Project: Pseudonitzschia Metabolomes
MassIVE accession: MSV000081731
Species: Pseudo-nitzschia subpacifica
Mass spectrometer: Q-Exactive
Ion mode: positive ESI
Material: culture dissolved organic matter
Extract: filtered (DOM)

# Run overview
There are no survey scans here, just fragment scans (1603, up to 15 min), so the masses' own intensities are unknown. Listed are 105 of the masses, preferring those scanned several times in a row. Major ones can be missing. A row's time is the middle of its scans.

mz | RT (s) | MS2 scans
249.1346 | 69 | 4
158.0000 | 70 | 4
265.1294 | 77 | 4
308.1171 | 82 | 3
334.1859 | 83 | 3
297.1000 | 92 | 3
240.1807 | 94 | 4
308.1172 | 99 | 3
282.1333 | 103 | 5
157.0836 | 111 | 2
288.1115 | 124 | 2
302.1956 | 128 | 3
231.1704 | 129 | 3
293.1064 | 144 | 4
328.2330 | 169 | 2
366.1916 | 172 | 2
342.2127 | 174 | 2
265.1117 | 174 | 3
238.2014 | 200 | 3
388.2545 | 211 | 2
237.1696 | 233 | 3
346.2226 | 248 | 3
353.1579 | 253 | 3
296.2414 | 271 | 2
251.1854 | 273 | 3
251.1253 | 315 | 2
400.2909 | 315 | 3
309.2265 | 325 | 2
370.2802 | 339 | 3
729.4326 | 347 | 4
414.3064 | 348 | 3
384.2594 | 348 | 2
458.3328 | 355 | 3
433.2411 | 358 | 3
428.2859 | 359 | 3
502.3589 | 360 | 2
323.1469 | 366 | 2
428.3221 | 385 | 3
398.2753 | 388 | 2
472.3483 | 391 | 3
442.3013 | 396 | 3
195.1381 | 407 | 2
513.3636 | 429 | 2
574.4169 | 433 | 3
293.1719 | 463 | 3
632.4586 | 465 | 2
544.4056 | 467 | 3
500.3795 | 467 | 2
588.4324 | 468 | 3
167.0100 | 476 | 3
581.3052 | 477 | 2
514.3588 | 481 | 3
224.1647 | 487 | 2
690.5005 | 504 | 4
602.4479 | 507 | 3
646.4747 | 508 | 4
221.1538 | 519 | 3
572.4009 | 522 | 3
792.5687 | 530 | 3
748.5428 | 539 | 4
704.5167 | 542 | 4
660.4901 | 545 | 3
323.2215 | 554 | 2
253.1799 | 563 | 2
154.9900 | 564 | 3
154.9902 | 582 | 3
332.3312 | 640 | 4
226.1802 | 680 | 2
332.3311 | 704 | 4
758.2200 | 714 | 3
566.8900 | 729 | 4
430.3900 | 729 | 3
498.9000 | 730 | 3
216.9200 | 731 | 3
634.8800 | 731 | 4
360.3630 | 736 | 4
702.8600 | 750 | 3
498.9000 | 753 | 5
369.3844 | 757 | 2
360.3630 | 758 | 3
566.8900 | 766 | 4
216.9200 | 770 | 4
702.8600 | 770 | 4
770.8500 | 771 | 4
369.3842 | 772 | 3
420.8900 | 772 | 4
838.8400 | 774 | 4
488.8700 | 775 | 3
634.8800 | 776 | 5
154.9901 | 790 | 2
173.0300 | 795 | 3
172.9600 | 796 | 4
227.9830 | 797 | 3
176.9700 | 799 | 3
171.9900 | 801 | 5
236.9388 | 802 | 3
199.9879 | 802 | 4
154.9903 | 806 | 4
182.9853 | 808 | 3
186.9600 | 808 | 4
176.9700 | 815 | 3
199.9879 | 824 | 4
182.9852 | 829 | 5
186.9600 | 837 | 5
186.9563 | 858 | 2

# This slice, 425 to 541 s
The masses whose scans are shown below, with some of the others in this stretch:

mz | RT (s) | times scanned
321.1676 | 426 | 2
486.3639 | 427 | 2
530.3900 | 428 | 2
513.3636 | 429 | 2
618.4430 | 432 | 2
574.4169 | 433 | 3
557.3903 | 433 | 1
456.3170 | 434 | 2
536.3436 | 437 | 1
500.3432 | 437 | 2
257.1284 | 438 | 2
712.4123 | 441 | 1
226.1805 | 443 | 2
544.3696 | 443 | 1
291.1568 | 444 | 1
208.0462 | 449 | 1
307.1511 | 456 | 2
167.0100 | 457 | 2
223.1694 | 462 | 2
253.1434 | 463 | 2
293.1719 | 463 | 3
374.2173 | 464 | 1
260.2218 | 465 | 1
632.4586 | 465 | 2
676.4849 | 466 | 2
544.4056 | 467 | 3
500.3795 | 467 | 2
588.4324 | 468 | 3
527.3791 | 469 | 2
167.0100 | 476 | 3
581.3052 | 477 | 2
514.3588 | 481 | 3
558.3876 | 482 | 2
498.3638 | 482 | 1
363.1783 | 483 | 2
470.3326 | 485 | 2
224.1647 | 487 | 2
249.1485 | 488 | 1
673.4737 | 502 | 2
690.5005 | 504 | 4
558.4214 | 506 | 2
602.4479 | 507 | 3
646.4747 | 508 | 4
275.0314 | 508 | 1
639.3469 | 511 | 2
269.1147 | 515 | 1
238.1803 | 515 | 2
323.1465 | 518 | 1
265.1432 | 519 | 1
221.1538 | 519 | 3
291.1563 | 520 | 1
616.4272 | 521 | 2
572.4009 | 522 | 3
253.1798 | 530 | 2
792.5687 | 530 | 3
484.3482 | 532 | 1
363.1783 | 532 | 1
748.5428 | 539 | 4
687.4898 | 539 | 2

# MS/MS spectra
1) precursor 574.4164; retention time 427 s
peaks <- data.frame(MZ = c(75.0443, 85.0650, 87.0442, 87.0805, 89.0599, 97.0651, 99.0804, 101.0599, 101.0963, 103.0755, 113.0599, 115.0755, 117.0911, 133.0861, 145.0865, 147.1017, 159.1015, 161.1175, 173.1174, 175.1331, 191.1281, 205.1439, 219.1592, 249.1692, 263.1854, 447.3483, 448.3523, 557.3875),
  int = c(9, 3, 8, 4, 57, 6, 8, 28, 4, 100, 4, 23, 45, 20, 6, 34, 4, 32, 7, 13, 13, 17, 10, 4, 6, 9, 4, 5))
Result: Likely formula C27H56O11 ([M+NH4]+, ion C27H60NO11+). Confidence 0.97.
Annotated peaks:
- 263.1854: C13H27O5+
- 249.1692: C12H25O5+
- 219.1592: C11H23O4+
- 205.1439: C10H21O4+
- 191.1281: C9H19O4+
- 175.1331: C9H19O3+
- 173.1174: C9H17O3+
- 161.1175: C8H17O3+
- 159.1015: C8H15O3+
- 147.1017: C7H15O3+
- 145.0865: C7H13O3+
- 133.0861: C6H13O3+
- 117.0911: C6H13O2+
- 115.0755: C6H11O2+
- 103.0755: C5H11O2+
- 101.0963: C6H13O+
- 101.0599: C5H9O2+
- 99.0804: C6H11O+
- 97.0651: C6H9O+
- 89.0599: C4H9O2+
- 87.0805: C5H11O+
- 87.0442: C4H7O2+
- 75.0443: C3H7O2+

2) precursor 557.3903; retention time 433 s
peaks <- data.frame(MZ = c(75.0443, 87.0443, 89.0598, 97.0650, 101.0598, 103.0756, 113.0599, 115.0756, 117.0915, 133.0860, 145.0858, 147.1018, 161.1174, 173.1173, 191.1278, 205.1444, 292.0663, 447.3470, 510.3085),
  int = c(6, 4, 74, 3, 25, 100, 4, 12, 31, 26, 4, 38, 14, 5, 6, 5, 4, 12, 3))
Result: Comes out with scan 1, and together they fit one molecule, C27H56O11, as [M+NH4]+ there and [M+H]+ here. So this ion is probably C27H57O11+.
Annotated peaks:
- 205.1444: C10H21O4+
- 191.1278: C9H19O4+
- 173.1173: C9H17O3+
- 161.1174: C8H17O3+
- 147.1018: C7H15O3+
- 145.0858: C7H13O3+
- 133.0860: C6H13O3+
- 117.0915: C6H13O2+
- 115.0756: C6H11O2+
- 113.0599: C6H9O2+
- 103.0756: C5H11O2+
- 101.0598: C5H9O2+
- 89.0598: C4H9O2+
- 87.0443: C4H7O2+
- 75.0443: C3H7O2+

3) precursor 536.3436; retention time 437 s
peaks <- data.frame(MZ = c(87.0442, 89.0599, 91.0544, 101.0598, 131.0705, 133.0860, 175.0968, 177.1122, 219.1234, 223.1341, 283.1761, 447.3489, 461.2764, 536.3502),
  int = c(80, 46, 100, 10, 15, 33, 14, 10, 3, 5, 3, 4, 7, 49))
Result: Likely formula C26H46O10 ([M+NH4]+, ion C26H50NO10+). Confidence 0.95.
Annotated peaks:
- 461.2764: C23H41O9+ (C3H9NO lost)
- 223.1341: C13H19O3+
- 177.1122: C8H17O4+
- 175.0968: C8H15O4+
- 133.0860: C6H13O3+
- 131.0705: C6H11O3+
- 101.0598: C5H9O2+
- 91.0544: C7H7+
- 89.0599: C4H9O2+
- 87.0442: C4H7O2+
Chance of each structure for C26H46O10 [M+NH4]+:
- 0.21 OCCOCCOCCOCCOCCOCCOCCOCCOCCCOCc1ccccc1
- 0.05 OCCOCCOCCOCCOCCOCCOCCOCCOCCOCCc1ccccc1
- 0.03 COCCOCCOCCOCCOCCOCCOCCOCCOCCOCc1ccccc1
- 0.71 other

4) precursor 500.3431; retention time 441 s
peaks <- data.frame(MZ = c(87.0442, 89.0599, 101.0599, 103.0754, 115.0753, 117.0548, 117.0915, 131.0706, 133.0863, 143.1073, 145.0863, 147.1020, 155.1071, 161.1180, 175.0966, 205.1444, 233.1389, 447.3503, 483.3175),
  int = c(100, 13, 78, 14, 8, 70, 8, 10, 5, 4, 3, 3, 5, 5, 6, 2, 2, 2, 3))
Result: Likely formula C23H46O10 ([M+NH4]+, ion C23H50NO10+). Confidence 0.97.
Annotated peaks:
- 175.0966: C8H15O4+
- 161.1180: C8H17O3+
- 155.1071: C9H15O2+
- 143.1073: C8H15O2+
- 133.0863: C6H13O3+
- 131.0706: C6H11O3+
- 117.0915: C6H13O2+
- 117.0548: C5H9O3+
- 115.0753: C6H11O2+
- 103.0754: C5H11O2+
- 101.0599: C5H9O2+
- 89.0599: C4H9O2+
- 87.0442: C4H7O2+
Chance of each structure for C23H46O10 [M+NH4]+:
- 0.20 CCCCOCCOCCOCCOCCOCCOCCOCCOCCC(=O)OCC
- 0.04 CCC(C)COCCOCCOCCOCCOCCOCCOCCOCCC(=O)OC
- 0.76 other

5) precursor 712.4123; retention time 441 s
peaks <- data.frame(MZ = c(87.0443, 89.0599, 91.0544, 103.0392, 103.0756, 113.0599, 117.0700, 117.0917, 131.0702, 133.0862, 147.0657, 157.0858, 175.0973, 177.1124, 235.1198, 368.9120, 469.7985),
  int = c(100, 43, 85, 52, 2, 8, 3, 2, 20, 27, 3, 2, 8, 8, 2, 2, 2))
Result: Ranked ion formulas (unconfirmed): C33H62NO15+ 0.79. The first would be C33H58O15 as [M+NH4]+. Under C33H62NO15+: fragment formulas: 177.1124 C8H17O4+, 175.0973 C8H15O4+, 133.0862 C6H13O3+, 131.0702 C6H11O3+, 113.0599 C6H9O2+, 103.0392 C4H7O3+, 91.0544 C7H7+, 89.0599 C4H9O2+, 87.0443 C4H7O2+. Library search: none.

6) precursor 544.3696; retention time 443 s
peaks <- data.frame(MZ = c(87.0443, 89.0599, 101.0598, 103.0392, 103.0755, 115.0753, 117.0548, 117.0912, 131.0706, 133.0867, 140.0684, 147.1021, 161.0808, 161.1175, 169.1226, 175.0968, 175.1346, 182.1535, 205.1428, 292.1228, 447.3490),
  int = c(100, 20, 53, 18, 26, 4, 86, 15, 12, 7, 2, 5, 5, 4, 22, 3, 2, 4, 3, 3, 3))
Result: Likely formula C25H50O11 ([M+NH4]+, ion C25H54NO11+). Confidence 0.98.
Annotated peaks:
- 182.1535: C11H20NO+
- 169.1226: C10H17O2+
- 161.0808: C7H13O4+
- 147.1021: C7H15O3+
- 133.0867: C6H13O3+
- 131.0706: C6H11O3+
- 117.0912: C6H13O2+
- 117.0548: C5H9O3+
- 103.0755: C5H11O2+
- 103.0392: C4H7O3+
- 101.0598: C5H9O2+
- 89.0599: C4H9O2+
- 87.0443: C4H7O2+
Chance of each structure for C25H50O11 [M+NH4]+:
- 0.16 CCC(C)COCCOCCOCCOCCOCCOCCOCCOCCOCCC(=O)OC
- 0.09 CCCCOCCOCCOCCOCCOCCOCCOCCOCCOCCC(=O)OCC
- 0.03 CCCCCOCCOCCOCCOCCOCCOCCOCCOCCOCCC(=O)OC
- 0.72 other

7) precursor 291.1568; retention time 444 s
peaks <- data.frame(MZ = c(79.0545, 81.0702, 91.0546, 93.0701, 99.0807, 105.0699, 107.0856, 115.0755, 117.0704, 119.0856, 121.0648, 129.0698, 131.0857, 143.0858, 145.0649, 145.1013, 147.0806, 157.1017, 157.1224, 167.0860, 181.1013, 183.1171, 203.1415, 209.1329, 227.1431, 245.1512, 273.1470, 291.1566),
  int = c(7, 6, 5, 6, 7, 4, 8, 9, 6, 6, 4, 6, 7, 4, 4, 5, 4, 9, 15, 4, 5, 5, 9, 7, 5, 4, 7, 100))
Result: Likely formula C15H24O4 ([M+Na]+, ion C15H24NaO4+). Confidence 0.96.
Annotated peaks:
- 291.1566: precursor
- 273.1470: C15H22NaO3+ (H2O lost)
- 245.1512: C14H22NaO2+ (CH2O2 lost)
- 203.1415: C12H20NaO+ (C3H4O3 lost)
- 183.1171: C14H15+
- 181.1013: C14H13+
- 167.0860: C13H11+
- 157.1224: C9H17O2+
- 157.1017: C12H13+
- 147.0806: C10H11O+
- 145.1013: C11H13+
- 145.0649: C10H9O+
- 143.0858: C11H11+
- 131.0857: C10H11+
- 129.0698: C10H9+
- 121.0648: C8H9O+
- 119.0856: C9H11+
- 117.0704: C9H9+
- 115.0755: C6H11O2+
- 107.0856: C8H11+
- 105.0699: C8H9+
- 99.0807: C6H11O+
- 93.0701: C7H9+
- 91.0546: C7H7+
- 81.0702: C6H9+
- 79.0545: C6H7+

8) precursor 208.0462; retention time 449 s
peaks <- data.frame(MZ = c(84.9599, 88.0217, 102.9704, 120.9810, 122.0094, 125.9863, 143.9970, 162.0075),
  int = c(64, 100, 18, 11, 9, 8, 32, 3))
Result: Likely formula C7H13NO2S2 ([M+H]+, ion C7H14NO2S2+). Much of the strong signal is not assigned to this ion.

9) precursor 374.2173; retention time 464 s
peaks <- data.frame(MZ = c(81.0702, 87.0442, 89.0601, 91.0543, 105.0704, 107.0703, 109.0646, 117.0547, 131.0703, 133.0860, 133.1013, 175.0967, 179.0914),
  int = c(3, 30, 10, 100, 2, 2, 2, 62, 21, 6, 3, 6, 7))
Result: Likely formula C18H28O7 ([M+NH4]+, ion C18H32NO7+). Confidence 0.98.
Annotated peaks:
- 179.0914: C7H15O5+
- 175.0967: C8H15O4+
- 133.0860: C6H13O3+
- 131.0703: C6H11O3+
- 117.0547: C5H9O3+
- 91.0543: C7H7+
- 89.0601: C4H9O2+
- 87.0442: C4H7O2+
Chance of each structure for C18H28O7 [M+NH4]+:
- 0.08 COC(=O)COCCOCCOCCOCCOCc1ccccc1
- 0.08 O=C(CCOCCOCCOCCOCCO)OCc1ccccc1
- 0.08 O=C(O)CCOCCOCCOCCOCCOCc1ccccc1
- 0.76 other

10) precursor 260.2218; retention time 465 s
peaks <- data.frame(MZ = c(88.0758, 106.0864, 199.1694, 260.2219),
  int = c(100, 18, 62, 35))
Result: Likely formula C14H29NO3 ([M+H]+, ion C14H30NO3+). Confidence 1.00.
Annotated peaks:
- 260.2219: precursor
- 199.1694: C12H23O2+ (C2H7NO lost)
- 106.0864: C4H12NO2+
- 88.0758: C4H10NO+

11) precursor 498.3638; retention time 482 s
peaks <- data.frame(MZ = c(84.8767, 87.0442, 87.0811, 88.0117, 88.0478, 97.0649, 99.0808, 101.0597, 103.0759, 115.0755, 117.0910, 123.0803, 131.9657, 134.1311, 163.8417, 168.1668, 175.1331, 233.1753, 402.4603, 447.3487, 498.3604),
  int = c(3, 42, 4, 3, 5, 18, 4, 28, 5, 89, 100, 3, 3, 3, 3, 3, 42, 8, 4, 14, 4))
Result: Likely formula C24H48O9 ([M+NH4]+, ion C24H52NO9+). Confidence 0.89.
Annotated peaks:
- 498.3604: precursor
- 233.1753: C12H25O4+
- 175.1331: C9H19O3+
- 117.0910: C6H13O2+
- 115.0755: C6H11O2+
- 103.0759: C5H11O2+
- 101.0597: C5H9O2+
- 99.0808: C6H11O+
- 97.0649: C6H9O+
- 87.0811: C5H11O+
- 87.0442: C4H7O2+

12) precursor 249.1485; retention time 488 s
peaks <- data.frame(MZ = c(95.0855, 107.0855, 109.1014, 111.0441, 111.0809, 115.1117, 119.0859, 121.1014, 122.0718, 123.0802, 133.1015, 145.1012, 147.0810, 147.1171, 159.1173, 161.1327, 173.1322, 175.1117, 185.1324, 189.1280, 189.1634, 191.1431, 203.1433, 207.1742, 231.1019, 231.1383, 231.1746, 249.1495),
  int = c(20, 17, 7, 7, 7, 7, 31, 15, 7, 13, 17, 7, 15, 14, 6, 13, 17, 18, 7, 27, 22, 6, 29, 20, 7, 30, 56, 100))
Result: Likely formula C15H20O3 ([M+H]+, ion C15H21O3+). Confidence 0.91.
Annotated peaks:
- 249.1495: precursor
- 231.1383: C15H19O2+ (H2O lost)
- 203.1433: C14H19O+ (CH2O2 lost)
- 191.1431: C13H19O+ (C2H2O2 lost)
- 189.1280: C13H17O+ (C2H4O2 lost)
- 185.1324: C14H17+ (CH2O2 + H2O lost)
- 175.1117: C12H15O+ (C3H6O2 lost)
- 173.1322: C13H17+ (C2H4O3 lost)
- 161.1327: C12H17+ (C3H4O3 lost)
- 159.1173: C12H15+ (C3H6O3 lost)
- 147.1171: C11H15+
- 147.0810: C10H11O+
- 145.1012: C11H13+
- 133.1015: C10H13+
- 123.0802: C8H11O+
- 121.1014: C9H13+
- 119.0859: C9H11+
- 115.1117: C7H15O+
- 111.0809: C7H11O+
- 111.0441: C6H7O2+
- 109.1014: C8H13+
- 107.0855: C8H11+
- 95.0855: C7H11+

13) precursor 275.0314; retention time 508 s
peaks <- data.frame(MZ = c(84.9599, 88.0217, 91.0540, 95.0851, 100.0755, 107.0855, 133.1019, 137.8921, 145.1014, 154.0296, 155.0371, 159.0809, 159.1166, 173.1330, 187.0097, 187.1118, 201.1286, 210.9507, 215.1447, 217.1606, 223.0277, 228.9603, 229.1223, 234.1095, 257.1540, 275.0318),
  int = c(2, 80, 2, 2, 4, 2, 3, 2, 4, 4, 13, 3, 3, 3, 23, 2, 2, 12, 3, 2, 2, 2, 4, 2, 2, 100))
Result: Likely formula C8H16N2OS3 ([M+Na]+, ion C8H16N2NaOS3+). This ion alone may not settle the call. Confidence 0.81.
Annotated peaks:
- 275.0318: precursor
- 154.0296: C5H9NNaOS+
- 100.0755: C5H10NO+
- 88.0217: C3H6NS+

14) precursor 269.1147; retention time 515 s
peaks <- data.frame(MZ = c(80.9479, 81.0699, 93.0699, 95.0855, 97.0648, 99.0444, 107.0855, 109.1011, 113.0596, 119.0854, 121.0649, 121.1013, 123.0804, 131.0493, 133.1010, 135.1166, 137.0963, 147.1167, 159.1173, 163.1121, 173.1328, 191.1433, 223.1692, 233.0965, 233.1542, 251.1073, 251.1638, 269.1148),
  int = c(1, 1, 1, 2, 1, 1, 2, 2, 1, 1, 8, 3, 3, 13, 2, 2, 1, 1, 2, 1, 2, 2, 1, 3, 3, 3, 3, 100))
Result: Ion formula C15H18NaO3+; adduct and structure open. This ion alone may not settle the call. Confidence 0.98.
Annotated peaks:
- 269.1148: precursor
- 173.1328: C13H17+ (C2HNaO3 lost)
- 163.1121: C11H15O+
- 159.1173: C12H15+
- 147.1167: C11H15+
- 137.0963: C9H13O+
- 135.1166: C10H15+
- 133.1010: C10H13+
- 131.0493: C9H7O+
- 123.0804: C8H11O+
- 121.1013: C9H13+
- 121.0649: C8H9O+
- 119.0854: C9H11+
- 113.0596: C6H9O2+
- 109.1011: C8H13+
- 107.0855: C8H11+
- 99.0444: C5H7O2+
- 97.0648: C6H9O+
- 95.0855: C7H11+
- 93.0699: C7H9+
- 81.0699: C6H9+

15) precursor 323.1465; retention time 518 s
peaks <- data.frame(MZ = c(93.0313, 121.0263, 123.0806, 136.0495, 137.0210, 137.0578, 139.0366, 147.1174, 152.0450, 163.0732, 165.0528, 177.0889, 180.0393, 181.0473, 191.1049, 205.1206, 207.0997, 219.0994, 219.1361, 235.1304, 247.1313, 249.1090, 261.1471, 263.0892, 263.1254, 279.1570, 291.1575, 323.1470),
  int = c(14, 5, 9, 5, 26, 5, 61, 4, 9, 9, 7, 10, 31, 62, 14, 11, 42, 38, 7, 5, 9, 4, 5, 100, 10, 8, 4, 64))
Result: Likely formula C15H24O6 ([M+Na]+, ion C15H24NaO6+). Confidence 0.94.
Annotated peaks:
- 323.1470: precursor
- 279.1570: C14H24NaO4+ (CO2 lost)
- 263.1254: C13H20NaO4+ (C2H4O2 lost)
- 263.0892: C12H16NaO5+ (C3H8O lost)
- 261.1471: C14H22NaO3+ (CH2O3 lost)
- 249.1090: C12H18NaO4+ (C3H6O2 lost)
- 247.1313: C13H20NaO3+ (C2H4O3 lost)
- 235.1304: C12H20NaO3+ (C3H4O3 lost)
- 219.1361: C12H20NaO2+
- 219.0994: C11H16NaO3+
- 207.0997: C10H16NaO3+
- 205.1206: C11H18NaO2+
- 191.1049: C10H16NaO2+
- 181.0473: C7H10NaO4+
- 177.0889: C9H14NaO2+
- 165.0528: C7H10NaO3+
- 163.0732: C8H12NaO2+
- 147.1174: C11H15+
- 139.0366: C5H8NaO3+
- 137.0578: C6H10NaO2+
- 137.0210: C5H6NaO3+
- 123.0806: C8H11O+
- 121.0263: C5H6NaO2+
- 93.0313: C4H6NaO+

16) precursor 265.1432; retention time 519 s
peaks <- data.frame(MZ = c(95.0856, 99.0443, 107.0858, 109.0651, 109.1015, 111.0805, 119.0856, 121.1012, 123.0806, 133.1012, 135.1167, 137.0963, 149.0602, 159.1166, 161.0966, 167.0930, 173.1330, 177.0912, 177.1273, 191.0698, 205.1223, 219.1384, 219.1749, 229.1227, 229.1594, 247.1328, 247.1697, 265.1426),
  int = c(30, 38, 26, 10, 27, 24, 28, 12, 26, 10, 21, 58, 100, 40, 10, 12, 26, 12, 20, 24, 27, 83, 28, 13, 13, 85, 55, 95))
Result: Ion formula C15H21O4+; adduct and structure open. Confidence 1.00. Likely class: Organooxygen compounds.
Annotated peaks:
- 265.1426: precursor
- 247.1328: C15H19O3+ (H2O lost)
- 229.1227: C15H17O2+ (2 H2O lost)
- 219.1384: C14H19O2+ (CH2O2 lost)
- 205.1223: C13H17O2+ (C2H4O2 lost)
- 191.0698: C11H11O3+ (C4H10O lost)
- 177.1273: C12H17O+ (C3H4O3 lost)
- 177.0912: C11H13O2+ (C4H8O2 lost)
- 173.1330: C13H17+ (C2H4O4 lost)
- 161.0966: C11H13O+
- 159.1166: C12H15+
- 149.0602: C9H9O2+
- 137.0963: C9H13O+
- 135.1167: C10H15+
- 133.1012: C10H13+
- 123.0806: C8H11O+
- 121.1012: C9H13+
- 119.0856: C9H11+
- 111.0805: C7H11O+
- 109.1015: C8H13+
- 109.0651: C7H9O+
- 107.0858: C8H11+
- 99.0443: C5H7O2+
- 95.0856: C7H11+

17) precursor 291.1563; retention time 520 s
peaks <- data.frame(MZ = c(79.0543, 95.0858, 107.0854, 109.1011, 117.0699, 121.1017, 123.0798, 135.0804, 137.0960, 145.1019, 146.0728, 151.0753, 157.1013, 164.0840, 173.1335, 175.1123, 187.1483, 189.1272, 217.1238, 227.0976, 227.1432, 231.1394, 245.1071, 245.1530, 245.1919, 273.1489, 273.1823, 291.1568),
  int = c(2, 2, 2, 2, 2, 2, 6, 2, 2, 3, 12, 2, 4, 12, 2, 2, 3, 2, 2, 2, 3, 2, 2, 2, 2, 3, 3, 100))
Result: Ion formula C15H24NaO4+; adduct and structure open. This ion alone may not settle the call. Confidence 0.91.
Annotated peaks:
- 291.1568: precursor
- 189.1272: C13H17O+
- 187.1483: C14H19+
- 175.1123: C12H15O+
- 173.1335: C13H17+
- 164.0840: C10H12O2+•
- 157.1013: C12H13+
- 151.0753: C9H11O2+
- 146.0728: C10H10O+•
- 145.1019: C11H13+
- 137.0960: C9H13O+
- 135.0804: C9H11O+
- 123.0798: C8H11O+
- 121.1017: C9H13+
- 117.0699: C9H9+
- 109.1011: C8H13+
- 107.0854: C8H11+
- 95.0858: C7H11+
- 79.0543: C6H7+

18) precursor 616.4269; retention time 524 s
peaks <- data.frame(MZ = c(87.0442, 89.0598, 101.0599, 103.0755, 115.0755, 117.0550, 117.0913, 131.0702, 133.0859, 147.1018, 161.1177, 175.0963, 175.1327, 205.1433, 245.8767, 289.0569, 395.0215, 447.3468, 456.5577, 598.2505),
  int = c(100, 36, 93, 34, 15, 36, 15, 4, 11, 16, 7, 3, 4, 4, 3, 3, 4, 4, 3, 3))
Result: Likely formula C29H58O12 ([M+NH4]+, ion C29H62NO12+). Confidence 0.94.
Annotated peaks:
- 175.1327: C9H19O3+
- 161.1177: C8H17O3+
- 147.1018: C7H15O3+
- 133.0859: C6H13O3+
- 117.0913: C6H13O2+
- 117.0550: C5H9O3+
- 115.0755: C6H11O2+
- 103.0755: C5H11O2+
- 101.0599: C5H9O2+
- 89.0598: C4H9O2+
- 87.0442: C4H7O2+
Chance of each structure for C29H58O12 [M+NH4]+:
- 0.09 CCCCCCOCCOCCOCCOCCOCCOCCOCCOCCOCCOCCC(=O)OCC
- 0.06 CCCCCCCOCCOCCOCCOCCOCCOCCOCCOCCOCCOCCC(=O)OC
- 0.85 other

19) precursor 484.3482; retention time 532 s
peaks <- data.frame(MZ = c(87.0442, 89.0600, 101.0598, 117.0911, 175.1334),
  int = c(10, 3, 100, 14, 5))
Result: Likely formula C23H46O9 ([M+NH4]+, ion C23H50NO9+). Confidence 0.85.
Annotated peaks:
- 175.1334: C9H19O3+
- 117.0911: C6H13O2+
- 101.0598: C5H9O2+
- 87.0442: C4H7O2+

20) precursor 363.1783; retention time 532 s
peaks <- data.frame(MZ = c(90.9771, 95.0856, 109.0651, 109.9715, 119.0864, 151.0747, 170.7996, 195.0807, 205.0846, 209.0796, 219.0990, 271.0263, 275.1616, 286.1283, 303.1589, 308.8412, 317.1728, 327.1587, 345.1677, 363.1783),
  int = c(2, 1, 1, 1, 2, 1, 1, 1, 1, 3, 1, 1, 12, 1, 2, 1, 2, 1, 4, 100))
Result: Likely formula C18H28O6 ([M+Na]+, ion C18H28NaO6+). Confidence 0.93.
Annotated peaks:
- 363.1783: precursor
- 345.1677: C18H26NaO5+ (H2O lost)
- 317.1728: C17H26NaO4+ (CH2O2 lost)
- 303.1589: C18H23O4+
- 275.1616: C15H24NaO3+ (C3H4O3 lost)
- 219.0990: C11H16NaO3+
- 209.0796: C9H14NaO4+
- 205.0846: C10H14NaO3+
- 195.0807: C14H11O+
- 151.0747: C9H11O2+
- 119.0864: C9H11+
- 109.0651: C7H9O+
- 95.0856: C7H11+

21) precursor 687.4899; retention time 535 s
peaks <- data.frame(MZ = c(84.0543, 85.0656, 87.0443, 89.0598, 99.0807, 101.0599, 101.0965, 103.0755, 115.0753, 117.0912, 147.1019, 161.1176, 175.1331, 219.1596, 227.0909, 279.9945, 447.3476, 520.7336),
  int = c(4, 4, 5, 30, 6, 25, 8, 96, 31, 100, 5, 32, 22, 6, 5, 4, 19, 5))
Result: Ion formula C34H71O13+; adduct and structure open. This ion alone may not settle the call. Confidence 0.92.
Annotated peaks:
- 227.0909: C11H15O5+
- 219.1596: C11H23O4+
- 175.1331: C9H19O3+
- 161.1176: C8H17O3+
- 147.1019: C7H15O3+
- 117.0912: C6H13O2+
- 115.0753: C6H11O2+
- 103.0755: C5H11O2+
- 101.0965: C6H13O+
- 101.0599: C5H9O2+
- 99.0807: C6H11O+
- 89.0598: C4H9O2+
- 87.0443: C4H7O2+
- 85.0656: C5H9O+

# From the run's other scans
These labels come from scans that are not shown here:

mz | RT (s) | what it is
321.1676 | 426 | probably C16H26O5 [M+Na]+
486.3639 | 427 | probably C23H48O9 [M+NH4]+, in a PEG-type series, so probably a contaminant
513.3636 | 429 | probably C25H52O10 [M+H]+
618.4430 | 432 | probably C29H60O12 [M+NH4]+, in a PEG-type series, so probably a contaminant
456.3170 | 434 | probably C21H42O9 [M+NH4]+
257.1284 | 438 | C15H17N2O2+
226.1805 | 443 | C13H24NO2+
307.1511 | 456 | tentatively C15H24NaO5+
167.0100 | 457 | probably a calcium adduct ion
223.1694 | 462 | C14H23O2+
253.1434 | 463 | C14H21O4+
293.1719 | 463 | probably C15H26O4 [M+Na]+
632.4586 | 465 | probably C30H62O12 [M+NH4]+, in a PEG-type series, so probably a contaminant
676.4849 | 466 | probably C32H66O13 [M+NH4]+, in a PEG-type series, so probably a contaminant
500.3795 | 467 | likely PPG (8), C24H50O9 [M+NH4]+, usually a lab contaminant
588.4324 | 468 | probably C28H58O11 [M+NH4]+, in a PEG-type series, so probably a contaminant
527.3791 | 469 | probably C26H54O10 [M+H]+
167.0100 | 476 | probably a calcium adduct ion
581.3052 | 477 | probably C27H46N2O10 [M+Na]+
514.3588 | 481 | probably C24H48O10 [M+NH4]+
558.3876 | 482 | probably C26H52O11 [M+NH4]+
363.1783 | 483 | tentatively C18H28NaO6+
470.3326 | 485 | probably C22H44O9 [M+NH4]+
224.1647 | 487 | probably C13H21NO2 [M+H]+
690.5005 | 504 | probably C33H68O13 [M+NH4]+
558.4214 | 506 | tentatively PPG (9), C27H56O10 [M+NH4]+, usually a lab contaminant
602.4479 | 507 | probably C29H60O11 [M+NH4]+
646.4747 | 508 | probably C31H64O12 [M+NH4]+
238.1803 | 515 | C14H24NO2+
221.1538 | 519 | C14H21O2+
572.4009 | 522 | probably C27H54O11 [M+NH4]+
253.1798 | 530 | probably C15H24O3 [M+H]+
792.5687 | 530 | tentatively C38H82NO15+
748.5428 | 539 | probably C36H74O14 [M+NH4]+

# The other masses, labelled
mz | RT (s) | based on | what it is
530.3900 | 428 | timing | probably [M+NH4]+ of the molecule that gives 513.3636 (C25H52O10)
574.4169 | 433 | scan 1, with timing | probably [M+NH4]+ of the molecule that gives 557.3903 (C27H56O11)
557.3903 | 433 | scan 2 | probably C27H56O11 [M+H]+
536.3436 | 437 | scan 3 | probably C26H46O10 [M+NH4]+
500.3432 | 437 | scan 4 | probably C23H46O10 [M+NH4]+
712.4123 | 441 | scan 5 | unknown
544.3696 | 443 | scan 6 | probably C25H50O11 [M+NH4]+
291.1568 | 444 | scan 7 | probably C15H24O4 [M+Na]+
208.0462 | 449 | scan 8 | probably C7H13NO2S2 [M+H]+ (the spectrum may be mixed)
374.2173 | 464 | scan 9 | probably C18H28O7 [M+NH4]+
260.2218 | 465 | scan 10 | probably C14H29NO3 [M+H]+
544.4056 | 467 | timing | probably [M+NH4]+ of the molecule that gives 527.3791 (C26H54O10)
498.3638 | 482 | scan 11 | probably C24H48O9 [M+NH4]+
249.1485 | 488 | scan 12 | probably C15H20O3 [M+H]+
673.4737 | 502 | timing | probably [M+H]+ of the molecule that gives 690.5005 (C33H68O13)
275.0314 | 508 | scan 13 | probably C8H16N2OS3 [M+Na]+
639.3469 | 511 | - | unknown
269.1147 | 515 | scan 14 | probably C15H18NaO3+
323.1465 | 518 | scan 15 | probably C15H24O6 [M+Na]+
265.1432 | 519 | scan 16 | C15H21O4+
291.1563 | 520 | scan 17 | probably C15H24NaO4+
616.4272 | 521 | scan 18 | probably C29H58O12 [M+NH4]+
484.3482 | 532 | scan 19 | probably C23H46O9 [M+NH4]+
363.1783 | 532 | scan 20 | probably C18H28O6 [M+Na]+
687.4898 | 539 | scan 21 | probably C34H71O13+

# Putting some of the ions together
- At 429 s, 2 masses probably come from one molecule, C25H52O10: 513.3636 [M+H]+ and 530.3900 [M+NH4]+.
- At 433 s, 2 masses probably come from one molecule, C27H56O11: 557.3903 [M+H]+ and 574.4169 [M+NH4]+.
- At 469 s, 2 masses probably come from one molecule, C26H54O10: 527.3791 [M+H]+ and 544.4056 [M+NH4]+.
- At 504 s, 2 masses probably come from one molecule, C33H68O13: 690.5005 [M+NH4]+ and 673.4737 [M+H]+.